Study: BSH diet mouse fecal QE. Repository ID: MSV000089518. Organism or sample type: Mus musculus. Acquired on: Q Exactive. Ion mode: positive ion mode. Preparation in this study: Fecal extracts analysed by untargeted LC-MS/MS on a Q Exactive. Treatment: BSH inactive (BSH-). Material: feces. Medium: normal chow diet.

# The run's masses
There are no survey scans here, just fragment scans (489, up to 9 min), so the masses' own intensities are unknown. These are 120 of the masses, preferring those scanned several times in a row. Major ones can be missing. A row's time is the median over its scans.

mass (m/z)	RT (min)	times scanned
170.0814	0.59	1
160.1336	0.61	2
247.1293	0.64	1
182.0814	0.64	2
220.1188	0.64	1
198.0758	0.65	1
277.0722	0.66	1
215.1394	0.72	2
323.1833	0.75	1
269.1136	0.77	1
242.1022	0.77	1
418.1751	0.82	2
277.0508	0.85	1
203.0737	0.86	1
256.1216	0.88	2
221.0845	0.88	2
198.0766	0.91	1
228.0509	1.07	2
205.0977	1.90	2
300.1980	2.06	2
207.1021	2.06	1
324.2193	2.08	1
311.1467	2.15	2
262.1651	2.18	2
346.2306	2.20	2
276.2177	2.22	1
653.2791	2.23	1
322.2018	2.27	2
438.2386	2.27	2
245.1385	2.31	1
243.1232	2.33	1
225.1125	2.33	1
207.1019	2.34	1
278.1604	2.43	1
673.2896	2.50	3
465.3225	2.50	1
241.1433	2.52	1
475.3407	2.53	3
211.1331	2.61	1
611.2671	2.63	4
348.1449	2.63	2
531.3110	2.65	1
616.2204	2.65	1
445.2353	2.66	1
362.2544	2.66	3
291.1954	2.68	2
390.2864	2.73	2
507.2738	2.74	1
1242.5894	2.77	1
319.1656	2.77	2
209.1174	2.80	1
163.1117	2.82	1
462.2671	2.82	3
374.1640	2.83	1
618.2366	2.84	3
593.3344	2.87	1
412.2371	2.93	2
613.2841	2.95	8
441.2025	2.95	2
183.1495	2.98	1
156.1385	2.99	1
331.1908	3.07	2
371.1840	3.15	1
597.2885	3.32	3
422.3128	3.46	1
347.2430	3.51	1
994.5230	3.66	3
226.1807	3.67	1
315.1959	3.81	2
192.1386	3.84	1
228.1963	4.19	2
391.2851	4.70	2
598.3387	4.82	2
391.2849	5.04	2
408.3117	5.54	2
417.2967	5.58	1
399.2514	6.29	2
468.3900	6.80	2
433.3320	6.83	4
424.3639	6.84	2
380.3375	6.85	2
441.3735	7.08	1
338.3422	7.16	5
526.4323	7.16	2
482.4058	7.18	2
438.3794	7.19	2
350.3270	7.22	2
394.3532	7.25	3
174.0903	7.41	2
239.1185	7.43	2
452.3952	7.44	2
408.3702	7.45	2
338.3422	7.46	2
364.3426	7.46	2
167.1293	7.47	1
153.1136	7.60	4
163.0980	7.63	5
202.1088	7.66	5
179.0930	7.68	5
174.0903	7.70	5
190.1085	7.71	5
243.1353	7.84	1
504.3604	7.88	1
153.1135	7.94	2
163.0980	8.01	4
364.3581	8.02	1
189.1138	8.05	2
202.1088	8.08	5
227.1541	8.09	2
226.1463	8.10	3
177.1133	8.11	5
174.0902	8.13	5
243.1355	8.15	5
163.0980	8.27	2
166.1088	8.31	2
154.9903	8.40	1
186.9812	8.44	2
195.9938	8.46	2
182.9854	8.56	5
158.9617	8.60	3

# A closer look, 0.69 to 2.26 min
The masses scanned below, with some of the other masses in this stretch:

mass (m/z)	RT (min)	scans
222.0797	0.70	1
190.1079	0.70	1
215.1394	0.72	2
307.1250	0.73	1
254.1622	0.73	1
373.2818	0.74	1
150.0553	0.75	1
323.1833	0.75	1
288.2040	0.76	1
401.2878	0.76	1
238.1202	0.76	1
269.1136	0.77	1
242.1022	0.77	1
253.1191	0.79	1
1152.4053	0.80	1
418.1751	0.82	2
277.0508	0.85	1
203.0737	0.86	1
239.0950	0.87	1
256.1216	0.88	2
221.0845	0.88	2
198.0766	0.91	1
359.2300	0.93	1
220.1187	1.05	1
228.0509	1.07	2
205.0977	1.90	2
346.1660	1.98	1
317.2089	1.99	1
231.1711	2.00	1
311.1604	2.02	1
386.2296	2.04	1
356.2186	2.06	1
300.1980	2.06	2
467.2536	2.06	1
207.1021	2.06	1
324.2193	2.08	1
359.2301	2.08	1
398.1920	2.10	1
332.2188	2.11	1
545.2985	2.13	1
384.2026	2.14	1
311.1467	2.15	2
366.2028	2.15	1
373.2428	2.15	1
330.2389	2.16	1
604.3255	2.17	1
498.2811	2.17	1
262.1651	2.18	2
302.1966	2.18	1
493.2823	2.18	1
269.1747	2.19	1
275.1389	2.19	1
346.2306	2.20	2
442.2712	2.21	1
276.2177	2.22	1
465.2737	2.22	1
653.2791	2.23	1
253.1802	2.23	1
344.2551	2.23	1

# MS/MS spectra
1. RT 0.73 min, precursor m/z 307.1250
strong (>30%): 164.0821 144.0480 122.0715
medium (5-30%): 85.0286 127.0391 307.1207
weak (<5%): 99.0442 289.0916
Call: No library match. Formula: undetermined. Low-mass fragments fit 127.0391 C6H7O3+, 85.0286 C4H5O2+.

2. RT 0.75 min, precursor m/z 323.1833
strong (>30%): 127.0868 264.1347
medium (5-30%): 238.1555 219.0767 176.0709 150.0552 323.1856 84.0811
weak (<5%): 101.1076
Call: Tentative composition C14H23N6O3+. (p = 0.58).
Annotated peaks: 84.0811 C5H10N+ | 101.1076 C5H13N2+ | 127.0868 C6H11N2O+ | 150.0552 C8H8NO2+ | 176.0709 C10H10NO2+ | 219.0767 C11H11N2O3+ | 238.1555 C12H20N3O2+ | 264.1347 C13H18N3O3+ | 323.1856 C14H23N6O3+ precursor

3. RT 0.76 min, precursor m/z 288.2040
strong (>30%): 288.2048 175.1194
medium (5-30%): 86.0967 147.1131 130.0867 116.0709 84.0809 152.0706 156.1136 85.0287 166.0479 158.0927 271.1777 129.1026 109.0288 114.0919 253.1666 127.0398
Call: Ion C12H26N5O3+, likely [M+H]+ of C12H25N5O3; structure open. (p = 0.90). Likely class: Carboxylic acids and derivatives.
Annotated peaks: 84.0809 C5H10N+ | 85.0287 C4H5O2+ | 86.0967 C5H12N+ | 109.0288 C6H5O2+ | 114.0919 C6H12NO+ | 116.0709 C5H10NO2+ | 127.0398 C6H7O3+ | 129.1026 C6H13N2O+ | 130.0867 C6H12NO2+ | 147.1131 C6H15N2O2+ | 152.0706 C8H10NO2+ | 156.1136 C7H14N3O+ | 158.0927 C6H12N3O2+ | 175.1194 C6H15N4O2+ | 253.1666 C12H21N4O2+ | 271.1777 C12H23N4O3+ | 288.2048 C12H26N5O3+ precursor
Candidates for C12H25N5O3 [M+H]+, with the chance of each: LR dipeptide, CC(C)CC(N)C(=O)NC(CCCN=C(N)N)C(=O)O (24%) | isoleucylarginine, CCC(C)C(N)C(=O)NC(CCCN=C(N)N)C(=O)O (13%) | none of these (63%)

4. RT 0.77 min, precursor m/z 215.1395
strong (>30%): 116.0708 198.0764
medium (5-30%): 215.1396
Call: [M+H]+ of C10H18N2O3; a weak lead is Valylproline, CC(C)C(N)C(=O)N1CCCC1C(=O)O or something close to it. (p = 0.55). Likely class: Carboxylic acids and derivatives.
Annotated peaks: 116.0708 C5H10NO2+ | 215.1396 C10H19N2O3+ precursor

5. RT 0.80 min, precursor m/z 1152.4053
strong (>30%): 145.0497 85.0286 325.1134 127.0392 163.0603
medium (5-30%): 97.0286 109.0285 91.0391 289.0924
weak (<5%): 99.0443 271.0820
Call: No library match. Formula: undetermined. Low-mass fragments fit 163.0603 C6H11O5+, 145.0497 C6H9O4+, 127.0392 C6H7O3+, 109.0285 C6H5O2+, 97.0286 C5H5O2+, 91.0391 C3H7O3+, 85.0286 C4H5O2+.

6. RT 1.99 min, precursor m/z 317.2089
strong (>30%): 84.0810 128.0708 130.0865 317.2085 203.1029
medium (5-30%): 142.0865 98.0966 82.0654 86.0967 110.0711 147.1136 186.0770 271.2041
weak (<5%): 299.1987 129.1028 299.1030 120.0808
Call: Ion C15H29N2O5+, likely [M+H]+ of C15H28N2O5; structure open. (p = 0.87). Likely class: Carboxylic acids and derivatives.
Annotated peaks: 82.0654 C5H8N+ | 84.0810 C5H10N+ | 86.0967 C5H12N+ | 98.0966 C6H12N+ | 128.0708 C6H10NO2+ | 130.0865 C6H12NO2+ | 142.0865 C7H12NO2+ | 147.1136 C6H15N2O2+ | 186.0770 C8H12NO4+ | 203.1029 C8H15N2O4+ | 317.2085 C15H29N2O5+ precursor

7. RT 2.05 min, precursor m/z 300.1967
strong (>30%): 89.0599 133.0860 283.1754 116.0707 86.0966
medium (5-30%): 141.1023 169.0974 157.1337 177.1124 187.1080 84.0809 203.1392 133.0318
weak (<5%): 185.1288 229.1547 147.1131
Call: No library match. Formula: undetermined. Low-mass fragments fit 116.0707 C5H10NO2+, 89.0599 C4H9O2+, 86.0966 C5H12N+, 84.0809 C5H10N+.

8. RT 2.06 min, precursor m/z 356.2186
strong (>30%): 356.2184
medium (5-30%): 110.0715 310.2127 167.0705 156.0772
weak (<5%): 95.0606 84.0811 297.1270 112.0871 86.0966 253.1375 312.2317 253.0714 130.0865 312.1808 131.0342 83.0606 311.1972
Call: Ion C17H30N3O5+, likely [M+H]+ of C17H29N3O5; structure open. (p = 0.70).
Annotated peaks: 84.0811 C5H10N+ | 86.0966 C5H12N+ | 95.0606 C5H7N2+ | 110.0715 C5H8N3+ | 112.0871 C5H10N3+ | 130.0865 C6H12NO2+ | 156.0772 C6H10N3O2+ | 167.0705 C9H11O3+ | 310.2127 C16H28N3O3+ | 356.2184 C17H30N3O5+ precursor

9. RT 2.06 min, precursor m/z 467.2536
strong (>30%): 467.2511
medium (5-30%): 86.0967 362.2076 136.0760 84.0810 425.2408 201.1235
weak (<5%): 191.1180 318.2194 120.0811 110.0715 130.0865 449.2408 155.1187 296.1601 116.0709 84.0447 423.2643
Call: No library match. Formula: undetermined. Neutral losses: CO2 to 423.2643. Low-mass fragments fit 155.1187 C8H15N2O+, 136.0760 C8H10NO+, 130.0865 C6H12NO2+, 120.0811 C8H10N+, 116.0709 C5H10NO2+, 110.0715 C5H8N3+, 86.0967 C5H12N+, 84.0810 C5H10N+, 84.0447 C4H6NO+.

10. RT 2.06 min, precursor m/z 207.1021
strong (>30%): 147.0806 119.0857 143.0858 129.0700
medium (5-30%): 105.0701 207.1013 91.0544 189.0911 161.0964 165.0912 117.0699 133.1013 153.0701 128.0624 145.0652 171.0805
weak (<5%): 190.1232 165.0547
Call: The ion is C12H15O3+. (p = 1.00).
Annotated peaks: 91.0544 C7H7+ | 105.0701 C8H9+ | 117.0699 C9H9+ | 119.0857 C9H11+ | 129.0700 C10H9+ | 133.1013 C10H13+ | 143.0858 C11H11+ | 145.0652 C10H9O+ | 147.0806 C10H11O+ | 153.0701 C12H9+ | 161.0964 C11H13O+ | 165.0912 C10H13O2+ | 171.0805 C12H11O+ | 189.0911 C12H13O2+ | 207.1013 C12H15O3+ precursor

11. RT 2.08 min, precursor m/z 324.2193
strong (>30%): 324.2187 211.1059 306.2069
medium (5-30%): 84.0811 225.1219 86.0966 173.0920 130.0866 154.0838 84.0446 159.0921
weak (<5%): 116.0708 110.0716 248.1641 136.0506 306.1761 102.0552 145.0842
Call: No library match. Formula: undetermined. Low-mass fragments fit 159.0921 C10H11N2+, 116.0708 C5H10NO2+, 110.0716 C5H8N3+, 102.0552 C4H8NO2+, 86.0966 C5H12N+, 84.0811 C5H10N+, 84.0446 C4H6NO+.

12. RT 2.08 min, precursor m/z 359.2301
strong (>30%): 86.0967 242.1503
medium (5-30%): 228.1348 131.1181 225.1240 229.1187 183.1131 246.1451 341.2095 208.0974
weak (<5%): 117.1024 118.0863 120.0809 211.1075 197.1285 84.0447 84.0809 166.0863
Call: Ion C16H31N4O5+, likely [M+H]+ of C16H30N4O5; structure open. (p = 0.99). Likely class: Carboxylic acids and derivatives.
Annotated peaks: 86.0967 C5H12N+ | 117.1024 C5H13N2O+ | 131.1181 C6H15N2O+ | 183.1131 C9H15N2O2+ | 225.1240 C11H17N2O3+ | 228.1348 C10H18N3O3+ | 229.1187 C10H17N2O4+ | 242.1503 C11H20N3O3+ | 246.1451 C10H20N3O4+
Candidates for C16H30N4O5 [M+H]+, with the chance of each: Ile-Gln-Val, CCC(C)C(N)C(=O)NC(CCC(N)=O)C(=O)NC(C(=O)O)C(C)C (19%) | Leu-Gln-Val, CC(C)CC(N)C(=O)NC(CCC(N)=O)C(=O)NC(C(=O)O)C(C)C (11%) | none of these (70%)

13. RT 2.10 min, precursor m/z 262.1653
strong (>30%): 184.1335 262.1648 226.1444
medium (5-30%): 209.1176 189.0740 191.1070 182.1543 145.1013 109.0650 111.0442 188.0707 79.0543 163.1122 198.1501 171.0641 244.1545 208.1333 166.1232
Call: The ion is C12H24NO5+. (p = 0.98).
Annotated peaks: 79.0543 C6H7+ | 109.0650 C7H9O+ | 111.0442 C6H7O2+ | 145.1013 C11H13+ | 163.1122 C11H15O+ | 166.1232 C10H16NO+ | 182.1543 C11H20NO+ | 184.1335 C10H18NO2+ | 191.1070 C12H15O2+ | 198.1501 C11H20NO2+ | 208.1333 C12H18NO2+ | 209.1176 C12H17O3+ | 226.1444 C12H20NO3+ | 244.1545 C12H22NO4+ | 262.1648 C12H24NO5+ precursor

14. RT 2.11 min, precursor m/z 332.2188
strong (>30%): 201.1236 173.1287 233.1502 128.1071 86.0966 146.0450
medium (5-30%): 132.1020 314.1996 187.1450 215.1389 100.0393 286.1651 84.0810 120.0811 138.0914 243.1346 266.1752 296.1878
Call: Ion C15H30N3O5+, likely [M+H]+ of C15H29N3O5; structure open. (p = 0.96). Likely class: Polypeptides.
Annotated peaks: 84.0810 C5H10N+ | 86.0966 C5H12N+ | 100.0393 C4H6NO2+ | 120.0811 C8H10N+ | 128.1071 C7H14NO+ | 132.1020 C6H14NO2+ | 138.0914 C8H12NO+ | 146.0450 C5H8NO4+ | 173.1287 C8H17N2O2+ | 187.1450 C9H19N2O2+ | 201.1236 C9H17N2O3+ | 215.1389 C10H19N2O3+ | 233.1502 C10H21N2O4+ | 243.1346 C11H19N2O4+ | 286.1651 C14H24NO5+
Candidates for C15H29N3O5 [M+H]+, with the chance of each: Val-Thr-Ile, CCC(C)C(NC(=O)C(NC(=O)C(N)C(C)C)C(C)O)C(=O)O (8%) | Val-Thr-Leu, CC(C)CC(NC(=O)C(NC(=O)C(N)C(C)C)C(C)O)C(=O)O (6%) | none of these (86%)

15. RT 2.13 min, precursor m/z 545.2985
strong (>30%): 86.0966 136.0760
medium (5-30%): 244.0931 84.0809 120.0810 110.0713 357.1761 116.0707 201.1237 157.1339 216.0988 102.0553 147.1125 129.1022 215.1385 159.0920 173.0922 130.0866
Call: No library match. Formula: undetermined. Low-mass fragments fit 173.0922 C7H13N2O3+, 159.0920 C10H11N2+, 157.1339 C8H17N2O+, 147.1125 C6H15N2O2+, 136.0760 C8H10NO+, 130.0866 C6H12NO2+, 129.1022 C6H13N2O+, 120.0810 C8H10N+, 116.0707 C5H10NO2+, 110.0713 C5H8N3+, 102.0553 C4H8NO2+, 86.0966 C5H12N+, 84.0809 C5H10N+.

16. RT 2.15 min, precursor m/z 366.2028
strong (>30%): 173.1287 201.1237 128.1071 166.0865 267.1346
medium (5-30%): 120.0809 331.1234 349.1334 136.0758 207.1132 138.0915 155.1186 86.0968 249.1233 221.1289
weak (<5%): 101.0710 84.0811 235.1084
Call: Ion C18H28N3O5+, likely [M+H]+ of C18H27N3O5; structure open. (p = 0.99). Likely class: Polypeptides.
Annotated peaks: 84.0811 C5H10N+ | 86.0968 C5H12N+ | 101.0710 C4H9N2O+ | 120.0809 C8H10N+ | 128.1071 C7H14NO+ | 136.0758 C8H10NO+ | 138.0915 C8H12NO+ | 155.1186 C8H15N2O+ | 166.0865 C9H12NO2+ | 173.1287 C8H17N2O2+ | 201.1237 C9H17N2O3+ | 207.1132 C11H15N2O2+ | 221.1289 C12H17N2O2+ | 235.1084 C12H15N2O3+ | 249.1233 C13H17N2O3+ | 267.1346 C13H19N2O4+
Candidates for C18H27N3O5 [M+H]+, with the chance of each: Val-Thr-Phe, CC(C)C(N)C(=O)NC(C(=O)NC(Cc1ccccc1)C(=O)O)C(C)O (44%) | none of these (56%)

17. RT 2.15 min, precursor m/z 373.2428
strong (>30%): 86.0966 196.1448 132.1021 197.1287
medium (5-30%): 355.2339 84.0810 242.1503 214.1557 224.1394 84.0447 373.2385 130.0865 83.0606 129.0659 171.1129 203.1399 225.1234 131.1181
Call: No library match. Formula: undetermined. Low-mass fragments fit 171.1129 C8H15N2O2+, 132.1021 C6H14NO2+, 131.1181 C6H15N2O+, 130.0865 C6H12NO2+, 129.0659 C5H9N2O2+, 86.0966 C5H12N+, 84.0810 C5H10N+, 84.0447 C4H6NO+, 83.0606 C4H7N2+.

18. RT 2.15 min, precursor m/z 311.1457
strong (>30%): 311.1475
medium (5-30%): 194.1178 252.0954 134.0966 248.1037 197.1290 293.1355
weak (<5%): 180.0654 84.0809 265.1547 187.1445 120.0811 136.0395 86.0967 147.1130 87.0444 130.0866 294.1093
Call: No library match. Formula: undetermined. Neutral losses: H2O to 293.1355. Low-mass fragments fit 147.1130 C6H15N2O2+, 130.0866 C6H12NO2+, 87.0444 C4H7O2+, 86.0967 C5H12N+, 84.0809 C5H10N+.

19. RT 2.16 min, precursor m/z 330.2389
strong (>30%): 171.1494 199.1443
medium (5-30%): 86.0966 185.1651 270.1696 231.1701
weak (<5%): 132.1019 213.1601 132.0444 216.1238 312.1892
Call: Ion C16H32N3O4+, likely [M+H]+ of C16H31N3O4; structure open. (p = 0.98).
Annotated peaks: 86.0966 C5H12N+ | 171.1494 C9H19N2O+ | 185.1651 C10H21N2O+ | 199.1443 C10H19N2O2+ | 231.1701 C11H23N2O3+ | 270.1696 C14H24NO4+
Candidates for C16H31N3O4 [M+H]+, with the chance of each: Val-Val-Ile, CCC(C)C(NC(=O)C(NC(=O)C(N)C(C)C)C(C)C)C(=O)O (25%) | Val-Val-Leu, CC(C)CC(NC(=O)C(NC(=O)C(N)C(C)C)C(C)C)C(=O)O (16%) | none of these (59%)

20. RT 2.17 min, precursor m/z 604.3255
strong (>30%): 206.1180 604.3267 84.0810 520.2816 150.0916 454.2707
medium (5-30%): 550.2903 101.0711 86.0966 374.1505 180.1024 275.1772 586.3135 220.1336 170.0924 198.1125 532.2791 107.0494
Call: Tentative composition C31H46N3O9+. (p = 0.59).
Annotated peaks: 84.0810 C5H10N+ | 86.0966 C5H12N+ | 101.0711 C4H9N2O+ | 107.0494 C7H7O+ | 150.0916 C9H12NO+ | 170.0924 C7H12N3O2+ | 180.1024 C10H14NO2+ | 198.1125 C10H16NO3+ | 206.1180 C12H16NO2+ | 220.1336 C13H18NO2+ | 454.2707 C26H36N3O4+ | 520.2816 C30H38N3O5+ | 532.2791 C28H40N2O8+• | 550.2903 C31H40N3O6+ | 586.3135 C31H44N3O8+ | 604.3267 C31H46N3O9+ precursor
Candidates for C31H45N3O9 [M+H]+, with the chance of each: O=C(CCc1ccc(O)cc1)NCCCN(CCCCNCC(=O)C(O)C(O)C(O)CO)C(=O)CCc1ccc(O)cc1 (in silico) (14%) | none of these (86%)

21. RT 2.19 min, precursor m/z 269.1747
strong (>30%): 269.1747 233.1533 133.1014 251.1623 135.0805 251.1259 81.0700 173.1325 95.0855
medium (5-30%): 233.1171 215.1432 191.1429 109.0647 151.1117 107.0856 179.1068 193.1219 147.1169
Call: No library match. Formula: undetermined. Neutral losses: 2 H2O to 233.1533, 3 H2O to 215.1432. Low-mass fragments fit 151.1117 C10H15O+, 147.1169 C11H15+, 135.0805 C9H11O+, 133.1014 C10H13+, 109.0647 C7H9O+, 107.0856 C8H11+, 95.0855 C7H11+, 81.0700 C6H9+.

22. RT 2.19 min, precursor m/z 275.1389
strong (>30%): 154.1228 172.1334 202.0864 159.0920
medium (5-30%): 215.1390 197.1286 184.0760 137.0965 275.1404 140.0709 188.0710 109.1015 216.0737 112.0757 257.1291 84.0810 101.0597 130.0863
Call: Ion C15H19N2O3+, likely [M+H]+ of C15H18N2O3; structure open. (p = 0.86).
Annotated peaks: 84.0810 C5H10N+ | 101.0597 C5H9O2+ | 109.1015 C8H13+ | 112.0757 C6H10NO+ | 130.0863 C6H12NO2+ | 137.0965 C9H13O+ | 140.0709 C7H10NO2+ | 154.1228 C9H16NO+ | 159.0920 C10H11N2+ | 184.0760 C12H10NO+ | 188.0710 C11H10NO2+ | 202.0864 C12H12NO2+ | 257.1291 C15H17N2O2+ | 275.1404 C15H19N2O3+ precursor

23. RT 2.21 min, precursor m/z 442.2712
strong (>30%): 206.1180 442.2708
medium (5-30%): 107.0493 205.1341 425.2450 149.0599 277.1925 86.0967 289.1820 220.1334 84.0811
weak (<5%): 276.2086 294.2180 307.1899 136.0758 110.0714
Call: Ion C25H36N3O4+, likely [M+H]+ of C25H35N3O4; structure open. (p = 0.93). Likely class: Phenols.
Annotated peaks: 84.0811 C5H10N+ | 86.0967 C5H12N+ | 107.0493 C7H7O+ | 149.0599 C9H9O2+ | 205.1341 C12H17N2O+ | 206.1180 C12H16NO2+ | 220.1334 C13H18NO2+ | 277.1925 C16H25N2O2+ | 294.2180 C16H28N3O2+ | 425.2450 C25H33N2O4+ | 442.2708 C25H36N3O4+ precursor
Candidates for C25H35N3O4 [M+H]+, with the chance of each: NCCCCN(CCCNC(=O)CCc1ccc(O)cc1)C(=O)CCc1ccc(O)cc1 (in silico) (16%) | O=C(CCc1ccc(O)cc1)NCCCCNCCCNC(=O)CCc1ccc(O)cc1 (in silico) (6%) | none of these (78%)

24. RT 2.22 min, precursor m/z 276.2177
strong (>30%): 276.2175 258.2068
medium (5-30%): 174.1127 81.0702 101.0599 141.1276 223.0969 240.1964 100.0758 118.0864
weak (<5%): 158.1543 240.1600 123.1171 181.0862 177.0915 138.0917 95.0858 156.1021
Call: Ion C14H30NO4+, likely [M+H]+ of C14H29NO4; structure open. (p = 0.92).
Annotated peaks: 81.0702 C6H9+ | 95.0858 C7H11+ | 100.0758 C5H10NO+ | 101.0599 C5H9O2+ | 118.0864 C5H12NO2+ | 123.1171 C9H15+ | 138.0917 C8H12NO+ | 141.1276 C9H17O+ | 158.1543 C9H20NO+ | 174.1127 C8H16NO3+ | 240.1964 C14H26NO2+ | 258.2068 C14H28NO3+ | 276.2175 C14H30NO4+ precursor

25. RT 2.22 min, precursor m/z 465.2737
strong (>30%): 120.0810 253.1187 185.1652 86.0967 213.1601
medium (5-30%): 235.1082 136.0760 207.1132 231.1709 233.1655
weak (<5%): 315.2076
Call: Ion C23H37N4O6+, likely [M+H]+ of C23H36N4O6; structure open. (p = 0.96). Likely class: Polypeptides.
Annotated peaks: 86.0967 C5H12N+ | 120.0810 C8H10N+ | 136.0760 C8H10NO+ | 185.1652 C10H21N2O+ | 207.1132 C11H15N2O2+ | 213.1601 C11H21N2O2+ | 231.1709 C11H23N2O3+ | 233.1655 C14H21N2O+ | 235.1082 C12H15N2O3+ | 253.1187 C12H17N2O4+
Candidates for C23H36N4O6 [M+H]+, with the chance of each: CC(C)CC(NC(=O)C(N)C(C)C)C(=O)NC(Cc1ccccc1)C(=O)NC(CO)C(=O)O (in silico) (13%) | CCC(C)C(NC(=O)C(N)C(C)C)C(=O)NC(Cc1ccccc1)C(=O)NC(CO)C(=O)O (in silico) (5%) | none of these (82%)

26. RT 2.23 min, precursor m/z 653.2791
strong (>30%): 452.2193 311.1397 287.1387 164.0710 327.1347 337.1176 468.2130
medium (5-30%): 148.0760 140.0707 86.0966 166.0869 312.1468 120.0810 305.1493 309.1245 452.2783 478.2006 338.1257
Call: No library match. Formula: undetermined. Low-mass fragments fit 166.0869 C9H12NO2+, 140.0707 C7H10NO2+, 120.0810 C8H10N+, 86.0966 C5H12N+.

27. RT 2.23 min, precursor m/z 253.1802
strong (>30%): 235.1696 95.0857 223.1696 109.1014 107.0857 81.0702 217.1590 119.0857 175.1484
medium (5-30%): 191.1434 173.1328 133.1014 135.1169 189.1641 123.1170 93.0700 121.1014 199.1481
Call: Ion C15H25O3+, likely [M+H]+ of C15H24O3; structure open. (p = 0.87).
Annotated peaks: 81.0702 C6H9+ | 93.0700 C7H9+ | 95.0857 C7H11+ | 107.0857 C8H11+ | 109.1014 C8H13+ | 119.0857 C9H11+ | 121.1014 C9H13+ | 123.1170 C9H15+ | 133.1014 C10H13+ | 135.1169 C10H15+ | 173.1328 C13H17+ | 175.1484 C13H19+ | 189.1641 C14H21+ | 191.1434 C13H19O+ | 199.1481 C15H19+ | 217.1590 C15H21O+ | 223.1696 C14H23O2+ | 235.1696 C15H23O2+

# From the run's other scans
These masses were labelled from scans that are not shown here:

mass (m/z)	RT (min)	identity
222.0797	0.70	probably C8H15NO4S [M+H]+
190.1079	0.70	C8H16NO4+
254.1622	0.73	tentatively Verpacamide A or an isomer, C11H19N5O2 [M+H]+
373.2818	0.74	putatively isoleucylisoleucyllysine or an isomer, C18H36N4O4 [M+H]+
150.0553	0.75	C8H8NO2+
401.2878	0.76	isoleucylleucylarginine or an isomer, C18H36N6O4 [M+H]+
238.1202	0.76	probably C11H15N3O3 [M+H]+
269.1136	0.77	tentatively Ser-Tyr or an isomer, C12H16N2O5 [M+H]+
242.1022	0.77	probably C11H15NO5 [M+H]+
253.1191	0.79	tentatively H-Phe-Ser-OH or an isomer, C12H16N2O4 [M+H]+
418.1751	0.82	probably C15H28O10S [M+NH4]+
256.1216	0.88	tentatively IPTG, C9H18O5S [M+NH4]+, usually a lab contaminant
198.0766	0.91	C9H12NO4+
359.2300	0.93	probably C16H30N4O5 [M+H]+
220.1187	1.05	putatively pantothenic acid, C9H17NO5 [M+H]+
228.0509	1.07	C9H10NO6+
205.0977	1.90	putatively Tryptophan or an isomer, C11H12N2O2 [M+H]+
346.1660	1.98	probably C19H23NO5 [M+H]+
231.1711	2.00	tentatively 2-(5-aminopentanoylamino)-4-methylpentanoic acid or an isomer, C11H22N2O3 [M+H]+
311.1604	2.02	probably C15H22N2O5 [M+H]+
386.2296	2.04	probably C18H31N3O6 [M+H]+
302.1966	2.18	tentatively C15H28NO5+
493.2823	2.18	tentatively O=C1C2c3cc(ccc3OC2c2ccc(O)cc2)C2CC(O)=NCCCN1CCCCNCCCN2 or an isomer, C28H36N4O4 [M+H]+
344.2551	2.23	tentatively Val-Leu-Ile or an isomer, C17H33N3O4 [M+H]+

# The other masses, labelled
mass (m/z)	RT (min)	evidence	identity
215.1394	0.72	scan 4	tentatively Valylproline or an isomer, C10H18N2O3 [M+H]+
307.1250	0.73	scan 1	unassigned
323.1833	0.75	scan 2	tentatively C14H23N6O3+
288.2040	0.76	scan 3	probably C12H25N5O3 [M+H]+
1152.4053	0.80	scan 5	unassigned
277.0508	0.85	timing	probably [M+K]+ of the molecule that gives 256.1216 (tentatively IPTG), usually a lab contaminant
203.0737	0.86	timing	probably [M+H-2H2O]+ of the molecule that gives 256.1216 (tentatively IPTG), usually a lab contaminant
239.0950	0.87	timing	probably [M+H]+ of the molecule that gives 256.1216 (tentatively IPTG), usually a lab contaminant
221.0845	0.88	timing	probably [M+H-H2O]+ of the molecule that gives 256.1216 (tentatively IPTG), usually a lab contaminant
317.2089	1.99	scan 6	probably C15H28N2O5 [M+H]+
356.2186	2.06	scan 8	probably C17H29N3O5 [M+H]+
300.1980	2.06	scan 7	unassigned
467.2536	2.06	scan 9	unassigned
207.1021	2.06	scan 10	C12H15O3+
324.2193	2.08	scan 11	unassigned
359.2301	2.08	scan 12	probably C16H30N4O5 [M+H]+
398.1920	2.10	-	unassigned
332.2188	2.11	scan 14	probably C15H29N3O5 [M+H]+
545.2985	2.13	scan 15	unassigned
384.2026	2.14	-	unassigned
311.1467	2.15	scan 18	unassigned
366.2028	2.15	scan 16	probably C18H27N3O5 [M+H]+
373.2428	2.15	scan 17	unassigned
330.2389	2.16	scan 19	probably C16H31N3O4 [M+H]+
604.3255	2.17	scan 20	tentatively C31H46N3O9+
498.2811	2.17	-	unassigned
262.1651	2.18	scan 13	C12H24NO5+
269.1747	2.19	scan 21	unassigned
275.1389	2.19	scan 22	probably C15H18N2O3 [M+H]+
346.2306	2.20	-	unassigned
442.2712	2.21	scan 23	probably C25H35N3O4 [M+H]+
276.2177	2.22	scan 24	probably C14H29NO4 [M+H]+
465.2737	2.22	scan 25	probably C23H36N4O6 [M+H]+
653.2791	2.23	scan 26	unassigned
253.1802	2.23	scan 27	probably C15H24O3 [M+H]+

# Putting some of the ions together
- At 0.88 min, 5 masses probably come from one molecule, tentatively IPTG (C9H18O5S), usually a lab contaminant: 256.1216 [M+NH4]+, 239.0950 [M+H]+, 277.0508 [M+K]+, 221.0845 [M+H-H2O]+ and 203.0737 [M+H-2H2O]+.